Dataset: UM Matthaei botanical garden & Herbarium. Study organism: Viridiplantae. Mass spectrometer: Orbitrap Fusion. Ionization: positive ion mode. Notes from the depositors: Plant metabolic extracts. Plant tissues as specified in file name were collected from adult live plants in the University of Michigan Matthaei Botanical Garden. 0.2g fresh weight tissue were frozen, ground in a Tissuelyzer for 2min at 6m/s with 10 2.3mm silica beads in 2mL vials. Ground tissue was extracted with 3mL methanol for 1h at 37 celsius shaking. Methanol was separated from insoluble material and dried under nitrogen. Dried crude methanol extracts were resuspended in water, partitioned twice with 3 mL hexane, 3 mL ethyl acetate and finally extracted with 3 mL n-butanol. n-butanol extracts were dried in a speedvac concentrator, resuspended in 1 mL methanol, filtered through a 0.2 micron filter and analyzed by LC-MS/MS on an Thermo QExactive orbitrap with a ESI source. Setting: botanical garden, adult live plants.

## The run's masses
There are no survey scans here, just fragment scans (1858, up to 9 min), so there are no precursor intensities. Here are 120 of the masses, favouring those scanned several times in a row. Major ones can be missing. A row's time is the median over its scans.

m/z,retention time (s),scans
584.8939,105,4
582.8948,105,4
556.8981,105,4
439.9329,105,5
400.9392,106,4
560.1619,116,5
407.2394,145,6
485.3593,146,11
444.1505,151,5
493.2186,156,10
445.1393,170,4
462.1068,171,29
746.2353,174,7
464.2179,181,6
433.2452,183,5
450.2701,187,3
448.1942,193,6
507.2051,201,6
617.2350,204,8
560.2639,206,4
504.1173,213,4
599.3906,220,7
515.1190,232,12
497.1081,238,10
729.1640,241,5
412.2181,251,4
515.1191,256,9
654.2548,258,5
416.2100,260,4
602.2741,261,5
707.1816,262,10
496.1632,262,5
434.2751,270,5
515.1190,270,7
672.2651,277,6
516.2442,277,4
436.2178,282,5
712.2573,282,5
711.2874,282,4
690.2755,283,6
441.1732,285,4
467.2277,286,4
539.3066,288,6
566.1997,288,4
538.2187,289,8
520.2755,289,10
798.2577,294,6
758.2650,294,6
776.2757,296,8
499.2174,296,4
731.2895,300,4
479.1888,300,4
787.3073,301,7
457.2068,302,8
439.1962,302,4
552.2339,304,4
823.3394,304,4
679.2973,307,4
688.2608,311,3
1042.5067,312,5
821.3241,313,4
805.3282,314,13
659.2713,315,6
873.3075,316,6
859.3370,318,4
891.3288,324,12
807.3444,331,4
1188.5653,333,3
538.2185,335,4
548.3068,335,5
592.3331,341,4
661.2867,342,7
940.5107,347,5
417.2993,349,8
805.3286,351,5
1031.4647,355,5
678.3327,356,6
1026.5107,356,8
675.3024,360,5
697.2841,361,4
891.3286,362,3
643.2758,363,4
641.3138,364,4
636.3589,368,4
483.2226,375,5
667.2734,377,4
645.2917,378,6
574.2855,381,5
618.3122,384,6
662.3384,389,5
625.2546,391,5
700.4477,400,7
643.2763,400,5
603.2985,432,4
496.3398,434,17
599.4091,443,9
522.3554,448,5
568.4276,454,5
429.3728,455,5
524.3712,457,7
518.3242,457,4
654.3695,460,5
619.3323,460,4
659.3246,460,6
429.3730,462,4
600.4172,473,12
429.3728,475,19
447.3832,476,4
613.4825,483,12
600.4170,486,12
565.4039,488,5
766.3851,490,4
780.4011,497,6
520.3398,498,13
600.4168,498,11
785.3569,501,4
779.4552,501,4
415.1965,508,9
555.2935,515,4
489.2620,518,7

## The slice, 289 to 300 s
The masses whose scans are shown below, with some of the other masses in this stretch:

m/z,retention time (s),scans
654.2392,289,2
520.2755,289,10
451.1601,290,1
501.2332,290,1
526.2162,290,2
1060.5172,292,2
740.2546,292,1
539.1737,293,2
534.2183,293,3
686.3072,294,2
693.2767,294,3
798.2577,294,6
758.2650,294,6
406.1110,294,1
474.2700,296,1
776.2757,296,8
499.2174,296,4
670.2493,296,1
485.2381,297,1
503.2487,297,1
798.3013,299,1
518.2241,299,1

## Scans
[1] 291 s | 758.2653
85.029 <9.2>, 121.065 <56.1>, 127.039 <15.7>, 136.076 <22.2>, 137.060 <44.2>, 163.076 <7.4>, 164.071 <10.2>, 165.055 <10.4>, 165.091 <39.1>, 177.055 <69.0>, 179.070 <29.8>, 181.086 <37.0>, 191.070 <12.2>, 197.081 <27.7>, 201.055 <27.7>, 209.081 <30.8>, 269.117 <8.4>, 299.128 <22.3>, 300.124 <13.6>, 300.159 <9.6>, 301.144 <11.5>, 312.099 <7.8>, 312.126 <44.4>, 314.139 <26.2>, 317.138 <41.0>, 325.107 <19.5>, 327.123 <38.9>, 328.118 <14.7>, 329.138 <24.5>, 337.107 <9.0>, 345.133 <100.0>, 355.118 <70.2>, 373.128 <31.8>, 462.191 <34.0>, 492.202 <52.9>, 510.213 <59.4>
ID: Likely formula C37H43NO16 ([M+H]+, ion C37H44NO16+).
Fragment ions: 85.029 = C4H5O2+ | 121.065 = C8H9O+ | 127.039 = C6H7O3+ | 136.076 = C8H10NO+ | 137.060 = C8H9O2+ | 163.076 = C10H11O2+ | 164.071 = C9H10NO2+ | 165.055 = C9H9O3+ | 165.091 = C10H13O2+ | 177.055 = C10H9O3+ | 179.070 = C10H11O3+ | 181.086 = C10H13O3+ | 191.070 = C11H11O3+ | 197.081 = C10H13O4+ | 201.055 = C12H9O3+ | 209.081 = C11H13O4+ | 269.117 = C17H17O3+ | 299.128 = C18H19O4+ | 300.124 = C17H18NO4+ | 300.159 = C18H22NO3+ | 301.144 = C18H21O4+ | 314.139 = C18H20NO4+ | 317.138 = C18H21O5+ | 325.107 = C19H17O5+ | 327.123 = C19H19O5+ | 328.118 = C18H18NO5+ | 329.138 = C19H21O5+ | 337.107 = C20H17O5+ | 345.133 = C19H21O6+ | 355.118 = C20H19O6+ | 373.128 = C20H21O7+ | 462.191 = C27H28NO6+ | 492.202 = C28H30NO7+ | 510.213 = C28H32NO8+

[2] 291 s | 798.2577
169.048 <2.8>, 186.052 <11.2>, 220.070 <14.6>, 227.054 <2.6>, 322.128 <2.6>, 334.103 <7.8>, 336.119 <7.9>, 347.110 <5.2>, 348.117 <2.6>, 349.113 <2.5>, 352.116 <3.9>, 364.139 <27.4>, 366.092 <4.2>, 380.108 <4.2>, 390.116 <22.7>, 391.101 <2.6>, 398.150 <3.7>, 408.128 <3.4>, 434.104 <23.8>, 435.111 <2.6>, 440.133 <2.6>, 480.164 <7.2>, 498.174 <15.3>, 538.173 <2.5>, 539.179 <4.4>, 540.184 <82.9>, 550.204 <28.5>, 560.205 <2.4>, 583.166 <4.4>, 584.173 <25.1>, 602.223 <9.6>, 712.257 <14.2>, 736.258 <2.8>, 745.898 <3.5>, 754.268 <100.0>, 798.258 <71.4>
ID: Likely formula C37H45NO17 ([M+Na]+, ion C37H45NNaO17+).
Fragment ions: 186.052 = C9H9NNaO2+ | 220.070 = C10H13NaO4+• | 347.110 = C16H20NaO7+ | 364.139 = C18H22NO7+ | 390.116 = C17H21NNaO8+ | 434.104 = C15H23NaO13+• | 480.164 = C24H27NNaO8+ | 498.174 = C24H29NNaO9+ | 540.184 = C26H31NNaO10+ | 550.204 = C28H33NNaO9+ | 584.173 = C27H31NNaO12+ | 712.257 = C34H43NNaO14+ | 754.268 = C36H45NNaO15+ | 798.258 = C37H45NNaO17+ precursor

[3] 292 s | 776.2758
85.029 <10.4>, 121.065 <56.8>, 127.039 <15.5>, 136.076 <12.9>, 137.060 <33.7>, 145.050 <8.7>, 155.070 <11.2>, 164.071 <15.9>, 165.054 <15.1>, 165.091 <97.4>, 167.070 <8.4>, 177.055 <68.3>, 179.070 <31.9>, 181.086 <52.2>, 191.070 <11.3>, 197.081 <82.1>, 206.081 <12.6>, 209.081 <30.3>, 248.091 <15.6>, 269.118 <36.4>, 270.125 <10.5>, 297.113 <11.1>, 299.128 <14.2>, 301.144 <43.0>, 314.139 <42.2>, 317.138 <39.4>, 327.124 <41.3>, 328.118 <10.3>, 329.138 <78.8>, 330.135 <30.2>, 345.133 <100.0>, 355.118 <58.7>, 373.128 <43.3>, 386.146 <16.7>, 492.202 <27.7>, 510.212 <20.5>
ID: Appears at about the same time as scan 2, and together they fit one molecule, C37H45NO17, as [M+Na]+ there and [M+H]+ here. That would make the ion C37H46NO17+.
Fragment ions: 85.029 = C4H5O2+ | 121.065 = C8H9O+ | 127.039 = C6H7O3+ | 136.076 = C8H10NO+ | 137.060 = C8H9O2+ | 145.050 = C6H9O4+ | 155.070 = C8H11O3+ | 164.071 = C9H10NO2+ | 165.054 = C9H9O3+ | 165.091 = C10H13O2+ | 167.070 = C9H11O3+ | 177.055 = C10H9O3+ | 179.070 = C10H11O3+ | 181.086 = C10H13O3+ | 191.070 = C11H11O3+ | 197.081 = C10H13O4+ | 206.081 = C11H12NO3+ | 209.081 = C11H13O4+ | 269.118 = C17H17O3+ | 270.125 = C17H18O3+• | 297.113 = C18H17O4+ | 299.128 = C18H19O4+ | 301.144 = C18H21O4+ | 314.139 = C18H20NO4+ | 327.124 = C19H19O5+ | 328.118 = C18H18NO5+ | 329.138 = C19H21O5+ | 345.133 = C19H21O6+ | 355.118 = C20H19O6+ | 373.128 = C20H21O7+ | 386.146 = C17H24NO9+ | 492.202 = C28H30NO7+ | 510.212 = C28H32NO8+

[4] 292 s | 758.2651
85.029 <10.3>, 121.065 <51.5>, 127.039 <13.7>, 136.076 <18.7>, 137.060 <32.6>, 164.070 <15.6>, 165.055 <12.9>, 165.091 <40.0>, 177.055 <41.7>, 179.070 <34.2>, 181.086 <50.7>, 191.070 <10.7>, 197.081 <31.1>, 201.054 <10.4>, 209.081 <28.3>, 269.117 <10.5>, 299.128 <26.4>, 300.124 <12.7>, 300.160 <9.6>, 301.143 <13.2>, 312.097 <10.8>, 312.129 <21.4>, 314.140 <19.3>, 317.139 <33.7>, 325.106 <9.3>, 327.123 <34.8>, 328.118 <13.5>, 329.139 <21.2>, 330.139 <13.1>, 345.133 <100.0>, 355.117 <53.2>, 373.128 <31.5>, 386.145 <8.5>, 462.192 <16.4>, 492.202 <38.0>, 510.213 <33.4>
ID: Likely formula C37H43NO16 ([M+H]+, ion C37H44NO16+).
Fragment ions: 85.029 = C4H5O2+ | 121.065 = C8H9O+ | 127.039 = C6H7O3+ | 136.076 = C8H10NO+ | 137.060 = C8H9O2+ | 164.070 = C9H10NO2+ | 165.055 = C9H9O3+ | 165.091 = C10H13O2+ | 177.055 = C10H9O3+ | 179.070 = C10H11O3+ | 181.086 = C10H13O3+ | 191.070 = C11H11O3+ | 197.081 = C10H13O4+ | 201.054 = C12H9O3+ | 209.081 = C11H13O4+ | 269.117 = C17H17O3+ | 299.128 = C18H19O4+ | 300.124 = C17H18NO4+ | 300.160 = C18H22NO3+ | 301.143 = C18H21O4+ | 312.129 = C11H22NO9+ | 314.140 = C18H20NO4+ | 317.139 = C18H21O5+ | 327.123 = C19H19O5+ | 328.118 = C18H18NO5+ | 329.139 = C19H21O5+ | 345.133 = C19H21O6+ | 355.117 = C20H19O6+ | 373.128 = C20H21O7+ | 386.145 = C17H24NO9+ | 462.192 = C27H28NO6+ | 492.202 = C28H30NO7+ | 510.213 = C28H32NO8+

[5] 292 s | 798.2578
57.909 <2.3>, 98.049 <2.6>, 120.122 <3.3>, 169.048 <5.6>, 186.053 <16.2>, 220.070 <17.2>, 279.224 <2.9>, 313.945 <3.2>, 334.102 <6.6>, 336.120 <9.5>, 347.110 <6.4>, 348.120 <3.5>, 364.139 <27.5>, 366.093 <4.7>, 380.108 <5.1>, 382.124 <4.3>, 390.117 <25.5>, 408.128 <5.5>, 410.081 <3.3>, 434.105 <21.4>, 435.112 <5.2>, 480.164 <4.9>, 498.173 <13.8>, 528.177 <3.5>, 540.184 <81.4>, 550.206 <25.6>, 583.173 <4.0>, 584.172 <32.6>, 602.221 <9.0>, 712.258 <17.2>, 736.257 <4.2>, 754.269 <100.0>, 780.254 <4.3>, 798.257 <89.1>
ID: Likely formula C37H45NO17 ([M+Na]+, ion C37H45NNaO17+).
Fragment ions: 169.048 = C6H10NaO4+ | 186.053 = C9H9NNaO2+ | 220.070 = C10H13NaO4+• | 336.120 = C18H19NNaO4+ | 347.110 = C16H20NaO7+ | 364.139 = C18H22NO7+ | 390.117 = C17H21NNaO8+ | 408.128 = C17H23NNaO9+ | 434.105 = C18H21NNaO10+ | 435.112 = C15H24NaO13+ | 480.164 = C24H27NNaO8+ | 498.173 = C24H29NNaO9+ | 540.184 = C26H31NNaO10+ | 584.172 = C24H33NaO15+• | 602.221 = C28H37NNaO12+ | 712.258 = C34H43NNaO14+ | 736.257 = C36H43NNaO14+ | 754.269 = C36H45NNaO15+ | 798.257 = C37H45NNaO17+ precursor

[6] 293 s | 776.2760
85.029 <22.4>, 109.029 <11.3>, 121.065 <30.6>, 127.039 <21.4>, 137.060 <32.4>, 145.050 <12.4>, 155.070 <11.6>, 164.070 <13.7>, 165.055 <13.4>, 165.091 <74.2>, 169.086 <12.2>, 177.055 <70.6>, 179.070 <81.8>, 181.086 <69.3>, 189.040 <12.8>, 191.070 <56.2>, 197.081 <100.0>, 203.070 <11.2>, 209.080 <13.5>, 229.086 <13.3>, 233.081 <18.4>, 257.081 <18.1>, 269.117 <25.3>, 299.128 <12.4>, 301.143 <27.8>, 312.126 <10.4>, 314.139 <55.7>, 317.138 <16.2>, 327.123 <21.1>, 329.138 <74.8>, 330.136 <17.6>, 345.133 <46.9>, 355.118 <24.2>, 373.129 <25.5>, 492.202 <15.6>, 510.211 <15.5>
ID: Elutes with scan 2, and together they fit one molecule, C37H45NO17, as [M+Na]+ there and [M+H]+ here. The ion is then C37H46NO17+.
Fragment ions: 85.029 = C4H5O2+ | 109.029 = C6H5O2+ | 121.065 = C8H9O+ | 127.039 = C6H7O3+ | 137.060 = C8H9O2+ | 145.050 = C6H9O4+ | 155.070 = C8H11O3+ | 164.070 = C9H10NO2+ | 165.055 = C9H9O3+ | 165.091 = C10H13O2+ | 169.086 = C9H13O3+ | 177.055 = C10H9O3+ | 179.070 = C10H11O3+ | 181.086 = C10H13O3+ | 189.040 = C7H9O6+ | 191.070 = C11H11O3+ | 197.081 = C10H13O4+ | 203.070 = C12H11O3+ | 209.080 = C11H13O4+ | 229.086 = C14H13O3+ | 233.081 = C13H13O4+ | 257.081 = C15H13O4+ | 269.117 = C17H17O3+ | 299.128 = C18H19O4+ | 301.143 = C18H21O4+ | 314.139 = C18H20NO4+ | 317.138 = C18H21O5+ | 327.123 = C19H19O5+ | 329.138 = C19H21O5+ | 345.133 = C19H21O6+ | 355.118 = C20H19O6+ | 373.129 = C20H21O7+ | 492.202 = C28H30NO7+ | 510.211 = C25H34O11+•

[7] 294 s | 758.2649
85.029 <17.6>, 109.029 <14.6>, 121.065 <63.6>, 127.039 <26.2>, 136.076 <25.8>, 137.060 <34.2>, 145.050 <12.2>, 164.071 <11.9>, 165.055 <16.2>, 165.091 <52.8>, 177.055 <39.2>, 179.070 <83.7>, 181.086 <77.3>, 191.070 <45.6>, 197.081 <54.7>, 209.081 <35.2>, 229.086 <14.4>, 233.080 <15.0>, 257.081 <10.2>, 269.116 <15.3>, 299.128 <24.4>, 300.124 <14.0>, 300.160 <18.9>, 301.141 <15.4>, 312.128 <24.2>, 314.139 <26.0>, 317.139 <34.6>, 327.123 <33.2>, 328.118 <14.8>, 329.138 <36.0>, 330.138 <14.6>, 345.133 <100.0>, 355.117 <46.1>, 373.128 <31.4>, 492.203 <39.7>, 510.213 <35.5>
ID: Likely formula C37H43NO16 ([M+H]+, ion C37H44NO16+).
Fragment ions: 85.029 = C4H5O2+ | 109.029 = C6H5O2+ | 121.065 = C8H9O+ | 127.039 = C6H7O3+ | 136.076 = C8H10NO+ | 137.060 = C8H9O2+ | 145.050 = C6H9O4+ | 164.071 = C9H10NO2+ | 165.055 = C9H9O3+ | 165.091 = C10H13O2+ | 177.055 = C10H9O3+ | 179.070 = C10H11O3+ | 181.086 = C10H13O3+ | 191.070 = C11H11O3+ | 197.081 = C10H13O4+ | 209.081 = C11H13O4+ | 229.086 = C14H13O3+ | 233.080 = C13H13O4+ | 257.081 = C15H13O4+ | 299.128 = C18H19O4+ | 300.124 = C17H18NO4+ | 300.160 = C18H22NO3+ | 314.139 = C18H20NO4+ | 317.139 = C18H21O5+ | 327.123 = C19H19O5+ | 328.118 = C18H18NO5+ | 329.138 = C19H21O5+ | 345.133 = C19H21O6+ | 355.117 = C20H19O6+ | 373.128 = C20H21O7+ | 492.203 = C28H30NO7+ | 510.213 = C28H32NO8+

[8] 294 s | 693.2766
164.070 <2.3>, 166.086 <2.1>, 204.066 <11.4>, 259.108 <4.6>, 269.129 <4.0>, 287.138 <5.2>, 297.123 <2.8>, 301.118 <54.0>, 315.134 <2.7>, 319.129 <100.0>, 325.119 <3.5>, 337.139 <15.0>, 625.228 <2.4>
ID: Ion formula probably C35H41N4O11+. Likely class: Tetrapyrroles and derivatives.
Fragment ions: 204.066 = C11H10NO3+ | 259.108 = C14H15N2O3+ | 287.138 = C16H19N2O3+ | 301.118 = C16H17N2O4+ | 319.129 = C16H19N2O5+ | 337.139 = C16H21N2O6+

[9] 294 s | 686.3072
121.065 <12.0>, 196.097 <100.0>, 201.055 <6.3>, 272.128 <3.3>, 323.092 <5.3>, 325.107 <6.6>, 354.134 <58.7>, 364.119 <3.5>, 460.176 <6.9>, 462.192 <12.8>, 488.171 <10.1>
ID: Low-mass fragments fit 121.065 C8H9O+. Candidate ion formulas, none certain: C38H44N3O9+ 0.15.

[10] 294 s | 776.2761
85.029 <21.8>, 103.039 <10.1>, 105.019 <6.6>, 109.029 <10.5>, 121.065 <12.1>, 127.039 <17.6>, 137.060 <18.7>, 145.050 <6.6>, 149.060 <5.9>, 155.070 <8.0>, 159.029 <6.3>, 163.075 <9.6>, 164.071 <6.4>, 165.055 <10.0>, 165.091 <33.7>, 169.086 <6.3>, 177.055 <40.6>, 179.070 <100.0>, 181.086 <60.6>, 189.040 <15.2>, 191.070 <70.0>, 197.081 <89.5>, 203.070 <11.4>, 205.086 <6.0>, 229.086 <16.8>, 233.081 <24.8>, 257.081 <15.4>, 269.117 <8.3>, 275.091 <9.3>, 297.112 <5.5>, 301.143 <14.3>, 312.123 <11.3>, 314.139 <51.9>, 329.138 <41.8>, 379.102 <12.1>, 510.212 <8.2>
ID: Elutes with scan 2, and the two masses fit one molecule, C37H45NO17, as [M+Na]+ there and [M+H]+ here. That would make the ion C37H46NO17+.
Fragment ions: 85.029 = C4H5O2+ | 103.039 = C4H7O3+ | 105.019 = C3H5O4+ | 109.029 = C6H5O2+ | 121.065 = C8H9O+ | 127.039 = C6H7O3+ | 137.060 = C8H9O2+ | 145.050 = C6H9O4+ | 149.060 = C9H9O2+ | 155.070 = C8H11O3+ | 159.029 = C6H7O5+ | 163.075 = C10H11O2+ | 164.071 = C9H10NO2+ | 165.055 = C9H9O3+ | 165.091 = C10H13O2+ | 169.086 = C9H13O3+ | 177.055 = C10H9O3+ | 179.070 = C10H11O3+ | 181.086 = C10H13O3+ | 189.040 = C7H9O6+ | 191.070 = C11H11O3+ | 197.081 = C10H13O4+ | 203.070 = C12H11O3+ | 205.086 = C12H13O3+ | 229.086 = C14H13O3+ | 233.081 = C13H13O4+ | 257.081 = C15H13O4+ | 269.117 = C17H17O3+ | 275.091 = C15H15O5+ | 297.112 = C18H17O4+ | 301.143 = C18H21O4+ | 312.123 = C18H18NO4+ | 314.139 = C18H20NO4+ | 329.138 = C19H21O5+ | 379.102 = C18H19O9+ | 510.212 = C28H32NO8+

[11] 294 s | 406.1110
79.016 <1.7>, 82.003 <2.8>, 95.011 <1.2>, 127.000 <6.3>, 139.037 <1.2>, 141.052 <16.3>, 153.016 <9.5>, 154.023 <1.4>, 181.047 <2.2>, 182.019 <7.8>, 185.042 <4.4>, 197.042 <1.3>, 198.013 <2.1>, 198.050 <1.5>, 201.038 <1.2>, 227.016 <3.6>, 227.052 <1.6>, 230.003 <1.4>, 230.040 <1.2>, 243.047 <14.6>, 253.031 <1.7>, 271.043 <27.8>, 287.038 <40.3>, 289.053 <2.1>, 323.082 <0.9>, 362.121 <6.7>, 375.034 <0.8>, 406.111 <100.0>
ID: Mass differences fit CO2 to 362.121. Candidate ion formulas, none certain: C17H21NNaO9+ 0.44.

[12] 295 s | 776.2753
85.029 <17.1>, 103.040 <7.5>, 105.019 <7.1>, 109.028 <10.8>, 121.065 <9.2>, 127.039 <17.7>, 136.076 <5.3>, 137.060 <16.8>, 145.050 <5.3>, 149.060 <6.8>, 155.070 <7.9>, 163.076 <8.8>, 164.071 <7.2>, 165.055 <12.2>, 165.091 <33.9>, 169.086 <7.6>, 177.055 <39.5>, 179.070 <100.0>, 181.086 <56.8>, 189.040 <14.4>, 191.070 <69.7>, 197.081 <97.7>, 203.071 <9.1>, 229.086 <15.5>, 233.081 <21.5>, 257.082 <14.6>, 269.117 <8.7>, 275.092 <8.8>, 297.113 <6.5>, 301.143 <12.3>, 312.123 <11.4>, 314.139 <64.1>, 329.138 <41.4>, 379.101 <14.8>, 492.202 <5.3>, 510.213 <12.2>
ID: Elutes with scan 2, and the two masses fit one molecule, C37H45NO17, as [M+Na]+ there and [M+H]+ here. That would make the ion C37H46NO17+.
Fragment ions: 85.029 = C4H5O2+ | 103.040 = C4H7O3+ | 105.019 = C3H5O4+ | 109.028 = C6H5O2+ | 121.065 = C8H9O+ | 127.039 = C6H7O3+ | 136.076 = C8H10NO+ | 137.060 = C8H9O2+ | 145.050 = C6H9O4+ | 149.060 = C9H9O2+ | 155.070 = C8H11O3+ | 163.076 = C10H11O2+ | 164.071 = C9H10NO2+ | 165.055 = C9H9O3+ | 165.091 = C10H13O2+ | 169.086 = C9H13O3+ | 177.055 = C10H9O3+ | 179.070 = C10H11O3+ | 181.086 = C10H13O3+ | 189.040 = C7H9O6+ | 191.070 = C11H11O3+ | 197.081 = C10H13O4+ | 203.071 = C12H11O3+ | 229.086 = C14H13O3+ | 233.081 = C13H13O4+ | 257.082 = C15H13O4+ | 275.092 = C15H15O5+ | 297.113 = C18H17O4+ | 301.143 = C18H21O4+ | 312.123 = C18H18NO4+ | 314.139 = C18H20NO4+ | 329.138 = C19H21O5+ | 492.202 = C28H30NO7+ | 510.213 = C28H32NO8+

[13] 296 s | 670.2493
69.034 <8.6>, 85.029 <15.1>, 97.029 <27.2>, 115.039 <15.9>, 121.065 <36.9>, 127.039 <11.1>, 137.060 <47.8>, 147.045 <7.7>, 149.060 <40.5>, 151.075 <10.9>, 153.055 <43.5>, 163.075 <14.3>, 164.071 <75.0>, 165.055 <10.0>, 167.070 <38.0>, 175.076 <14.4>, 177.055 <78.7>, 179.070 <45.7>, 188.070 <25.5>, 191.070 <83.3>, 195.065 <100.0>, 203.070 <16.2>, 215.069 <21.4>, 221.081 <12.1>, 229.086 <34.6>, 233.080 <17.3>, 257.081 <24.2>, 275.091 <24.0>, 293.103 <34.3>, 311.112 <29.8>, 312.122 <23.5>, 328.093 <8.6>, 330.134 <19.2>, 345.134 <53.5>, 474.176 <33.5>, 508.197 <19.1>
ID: Ion formula probably C34H40NO13+. This ion alone may not settle the call.
Fragment ions: 69.034 = C4H5O+ | 85.029 = C4H5O2+ | 97.029 = C5H5O2+ | 115.039 = C5H7O3+ | 121.065 = C8H9O+ | 127.039 = C6H7O3+ | 137.060 = C8H9O2+ | 147.045 = C9H7O2+ | 149.060 = C9H9O2+ | 151.075 = C9H11O2+ | 153.055 = C8H9O3+ | 163.075 = C10H11O2+ | 164.071 = C9H10NO2+ | 165.055 = C9H9O3+ | 167.070 = C9H11O3+ | 175.076 = C11H11O2+ | 177.055 = C10H9O3+ | 179.070 = C10H11O3+ | 188.070 = C11H10NO2+ | 191.070 = C11H11O3+ | 195.065 = C10H11O4+ | 203.070 = C12H11O3+ | 221.081 = C12H13O4+ | 229.086 = C14H13O3+ | 233.080 = C13H13O4+ | 257.081 = C15H13O4+ | 293.103 = C15H17O6+ | 311.112 = C15H19O7+ | 330.134 = C18H20NO5+ | 345.134 = C19H21O6+ | 474.176 = C24H28NO9+ | 508.197 = C28H30NO8+

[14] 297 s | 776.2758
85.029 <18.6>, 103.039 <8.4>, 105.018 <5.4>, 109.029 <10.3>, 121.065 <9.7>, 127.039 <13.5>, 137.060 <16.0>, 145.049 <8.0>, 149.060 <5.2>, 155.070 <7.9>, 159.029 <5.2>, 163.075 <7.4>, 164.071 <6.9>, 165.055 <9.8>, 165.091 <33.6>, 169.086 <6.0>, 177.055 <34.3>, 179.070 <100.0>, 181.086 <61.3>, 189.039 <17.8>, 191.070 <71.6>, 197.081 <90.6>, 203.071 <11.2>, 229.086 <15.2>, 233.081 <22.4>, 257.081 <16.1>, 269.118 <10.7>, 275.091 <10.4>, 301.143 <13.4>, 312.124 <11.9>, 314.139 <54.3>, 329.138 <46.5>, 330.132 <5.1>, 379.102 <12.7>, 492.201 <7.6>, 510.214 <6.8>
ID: Appears at about the same time as scan 2, and the two masses fit one molecule, C37H45NO17, as [M+Na]+ there and [M+H]+ here. The ion is then C37H46NO17+.
Fragment ions: 85.029 = C4H5O2+ | 103.039 = C4H7O3+ | 105.018 = C3H5O4+ | 109.029 = C6H5O2+ | 121.065 = C8H9O+ | 127.039 = C6H7O3+ | 137.060 = C8H9O2+ | 145.049 = C6H9O4+ | 149.060 = C9H9O2+ | 155.070 = C8H11O3+ | 159.029 = C6H7O5+ | 163.075 = C10H11O2+ | 164.071 = C9H10NO2+ | 165.055 = C9H9O3+ | 165.091 = C10H13O2+ | 169.086 = C9H13O3+ | 177.055 = C10H9O3+ | 179.070 = C10H11O3+ | 181.086 = C10H13O3+ | 189.039 = C7H9O6+ | 191.070 = C11H11O3+ | 197.081 = C10H13O4+ | 203.071 = C12H11O3+ | 229.086 = C14H13O3+ | 233.081 = C13H13O4+ | 257.081 = C15H13O4+ | 269.118 = C17H17O3+ | 275.091 = C15H15O5+ | 301.143 = C18H21O4+ | 312.124 = C18H18NO4+ | 314.139 = C18H20NO4+ | 329.138 = C19H21O5+ | 379.102 = C18H19O9+ | 492.201 = C28H30NO7+ | 510.214 = C28H32NO8+

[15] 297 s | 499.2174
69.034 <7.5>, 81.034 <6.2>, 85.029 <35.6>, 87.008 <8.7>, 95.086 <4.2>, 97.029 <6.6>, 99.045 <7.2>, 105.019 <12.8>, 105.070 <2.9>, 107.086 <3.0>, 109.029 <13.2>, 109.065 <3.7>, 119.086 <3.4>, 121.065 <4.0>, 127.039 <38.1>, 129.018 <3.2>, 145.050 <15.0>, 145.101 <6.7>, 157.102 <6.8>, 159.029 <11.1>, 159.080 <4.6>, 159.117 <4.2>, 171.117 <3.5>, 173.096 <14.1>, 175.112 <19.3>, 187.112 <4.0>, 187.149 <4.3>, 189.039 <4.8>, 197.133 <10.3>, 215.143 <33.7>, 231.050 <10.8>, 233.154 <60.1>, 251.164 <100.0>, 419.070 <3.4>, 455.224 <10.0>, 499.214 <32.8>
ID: Likely formula C24H34O11 ([M+H]+, ion C24H35O11+).
Fragment ions: 69.034 = C4H5O+ | 81.034 = C5H5O+ | 85.029 = C4H5O2+ | 87.008 = C3H3O3+ | 95.086 = C7H11+ | 97.029 = C5H5O2+ | 99.045 = C5H7O2+ | 105.019 = C3H5O4+ | 109.029 = C6H5O2+ | 127.039 = C6H7O3+ | 145.050 = C6H9O4+ | 145.101 = C11H13+ | 157.102 = C12H13+ | 159.029 = C6H7O5+ | 159.080 = C11H11O+ | 159.117 = C12H15+ | 173.096 = C12H13O+ | 175.112 = C12H15O+ | 187.149 = C14H19+ | 189.039 = C7H9O6+ | 197.133 = C15H17+ | 215.143 = C15H19O+ | 231.050 = C9H11O7+ | 233.154 = C15H21O2+ | 251.164 = C15H23O3+ | 499.214 = C24H35O11+ precursor

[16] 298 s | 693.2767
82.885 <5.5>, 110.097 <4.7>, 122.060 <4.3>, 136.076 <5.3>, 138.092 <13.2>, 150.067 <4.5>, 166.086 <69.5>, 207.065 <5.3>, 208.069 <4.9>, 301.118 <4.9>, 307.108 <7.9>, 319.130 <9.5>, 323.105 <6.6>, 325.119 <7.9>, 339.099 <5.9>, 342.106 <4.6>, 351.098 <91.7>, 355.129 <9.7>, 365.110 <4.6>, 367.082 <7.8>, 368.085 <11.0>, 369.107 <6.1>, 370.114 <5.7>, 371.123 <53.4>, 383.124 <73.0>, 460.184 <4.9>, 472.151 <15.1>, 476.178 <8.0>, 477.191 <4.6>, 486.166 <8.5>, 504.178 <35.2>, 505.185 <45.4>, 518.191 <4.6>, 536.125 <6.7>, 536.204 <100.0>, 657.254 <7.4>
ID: Likely formula C35H40N4O11 ([M+H]+, ion C35H41N4O11+). Likely class: Tetrapyrroles and derivatives.
Fragment ions: 110.097 = C7H12N+ | 122.060 = C7H8NO+ | 136.076 = C8H10NO+ | 138.092 = C8H12NO+ | 150.067 = C7H8N3O+ | 166.086 = C9H12NO2+ | 207.065 = C11H11O4+ | 301.118 = C16H17N2O4+ | 307.108 = C18H15N2O3+ | 319.130 = C16H19N2O5+ | 323.105 = C6H19N4O11+ | 325.119 = C18H17N2O4+ | 339.099 = C18H15N2O5+ | 351.098 = C19H15N2O5+ | 355.129 = C19H19N2O5+ | 365.110 = C15H17N4O7+ | 370.114 = C16H20NO9+ | 371.123 = C16H21NO9+• | 383.124 = C20H19N2O6+ | 472.151 = C26H22N3O6+ | 477.191 = C28H29O7+ | 486.166 = C27H24N3O6+ | 504.178 = C27H26N3O7+ | 518.191 = C28H28N3O7+ | 536.204 = C28H30N3O8+

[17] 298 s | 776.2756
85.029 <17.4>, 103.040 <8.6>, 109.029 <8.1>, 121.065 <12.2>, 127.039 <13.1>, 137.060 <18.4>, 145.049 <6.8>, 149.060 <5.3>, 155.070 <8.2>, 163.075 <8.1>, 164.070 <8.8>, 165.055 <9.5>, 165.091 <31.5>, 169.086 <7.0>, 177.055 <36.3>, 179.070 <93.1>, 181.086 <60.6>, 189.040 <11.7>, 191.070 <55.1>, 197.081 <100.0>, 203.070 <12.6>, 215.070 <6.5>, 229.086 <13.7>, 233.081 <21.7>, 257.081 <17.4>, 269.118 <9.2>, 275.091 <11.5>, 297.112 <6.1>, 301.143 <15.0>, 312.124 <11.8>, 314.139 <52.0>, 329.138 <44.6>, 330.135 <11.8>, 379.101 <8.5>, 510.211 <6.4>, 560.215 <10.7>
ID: Comes out with scan 2, and together they fit one molecule, C37H45NO17, as [M+Na]+ there and [M+H]+ here. That would make the ion C37H46NO17+.
Fragment ions: 85.029 = C4H5O2+ | 103.040 = C4H7O3+ | 109.029 = C6H5O2+ | 121.065 = C8H9O+ | 127.039 = C6H7O3+ | 137.060 = C8H9O2+ | 145.049 = C6H9O4+ | 149.060 = C9H9O2+ | 155.070 = C8H11O3+ | 163.075 = C10H11O2+ | 164.070 = C9H10NO2+ | 165.055 = C9H9O3+ | 165.091 = C10H13O2+ | 169.086 = C9H13O3+ | 177.055 = C10H9O3+ | 179.070 = C10H11O3+ | 181.086 = C10H13O3+ | 189.040 = C7H9O6+ | 191.070 = C11H11O3+ | 197.081 = C10H13O4+ | 203.070 = C12H11O3+ | 215.070 = C13H11O3+ | 229.086 = C14H13O3+ | 233.081 = C13H13O4+ | 257.081 = C15H13O4+ | 269.118 = C17H17O3+ | 275.091 = C15H15O5+ | 297.112 = C18H17O4+ | 301.143 = C18H21O4+ | 312.124 = C18H18NO4+ | 314.139 = C18H20NO4+ | 329.138 = C19H21O5+ | 330.135 = C18H20NO5+ | 510.211 = C28H32NO8+ | 560.215 = C28H34NO11+

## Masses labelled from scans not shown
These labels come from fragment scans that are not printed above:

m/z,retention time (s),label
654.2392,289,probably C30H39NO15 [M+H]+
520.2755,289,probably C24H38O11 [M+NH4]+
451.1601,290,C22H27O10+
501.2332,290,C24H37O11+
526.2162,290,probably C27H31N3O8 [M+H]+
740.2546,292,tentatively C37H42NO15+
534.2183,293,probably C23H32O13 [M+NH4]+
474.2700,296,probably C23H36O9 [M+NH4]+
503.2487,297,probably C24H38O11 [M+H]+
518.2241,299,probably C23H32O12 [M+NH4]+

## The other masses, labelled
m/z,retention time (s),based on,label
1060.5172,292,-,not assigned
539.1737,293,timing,probably [M+Na]+ of the molecule that gives 534.2183 (C23H32O13)
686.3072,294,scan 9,not assigned
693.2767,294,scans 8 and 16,probably C35H40N4O11 [M+H]+
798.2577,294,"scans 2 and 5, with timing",probably [M+Na]+ of the molecule that gives 776.2757 (C37H45NO17)
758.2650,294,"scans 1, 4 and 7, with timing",probably [M+H-H2O]+ of the molecule that gives 776.2757 (C37H45NO17)
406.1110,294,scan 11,not assigned
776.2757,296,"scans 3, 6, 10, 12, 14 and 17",probably C37H45NO17 [M+H]+
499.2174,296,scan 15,probably C24H34O11 [M+H]+
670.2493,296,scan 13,tentatively C34H40NO13+
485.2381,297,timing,probably [M+H-H2O]+ of the molecule that gives 503.2487 (C24H38O11)
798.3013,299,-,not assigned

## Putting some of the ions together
- At 293 s, 2 masses probably come from one molecule, C23H32O13: 534.2183 [M+NH4]+ and 539.1737 [M+Na]+.
- At 296 s, 3 masses probably come from one molecule, C37H45NO17: 776.2757 [M+H]+, 798.2577 [M+Na]+ and 758.2650 [M+H-H2O]+.
- At 297 s, 2 masses probably come from one molecule, C24H38O11: 503.2487 [M+H]+ and 485.2381 [M+H-H2O]+.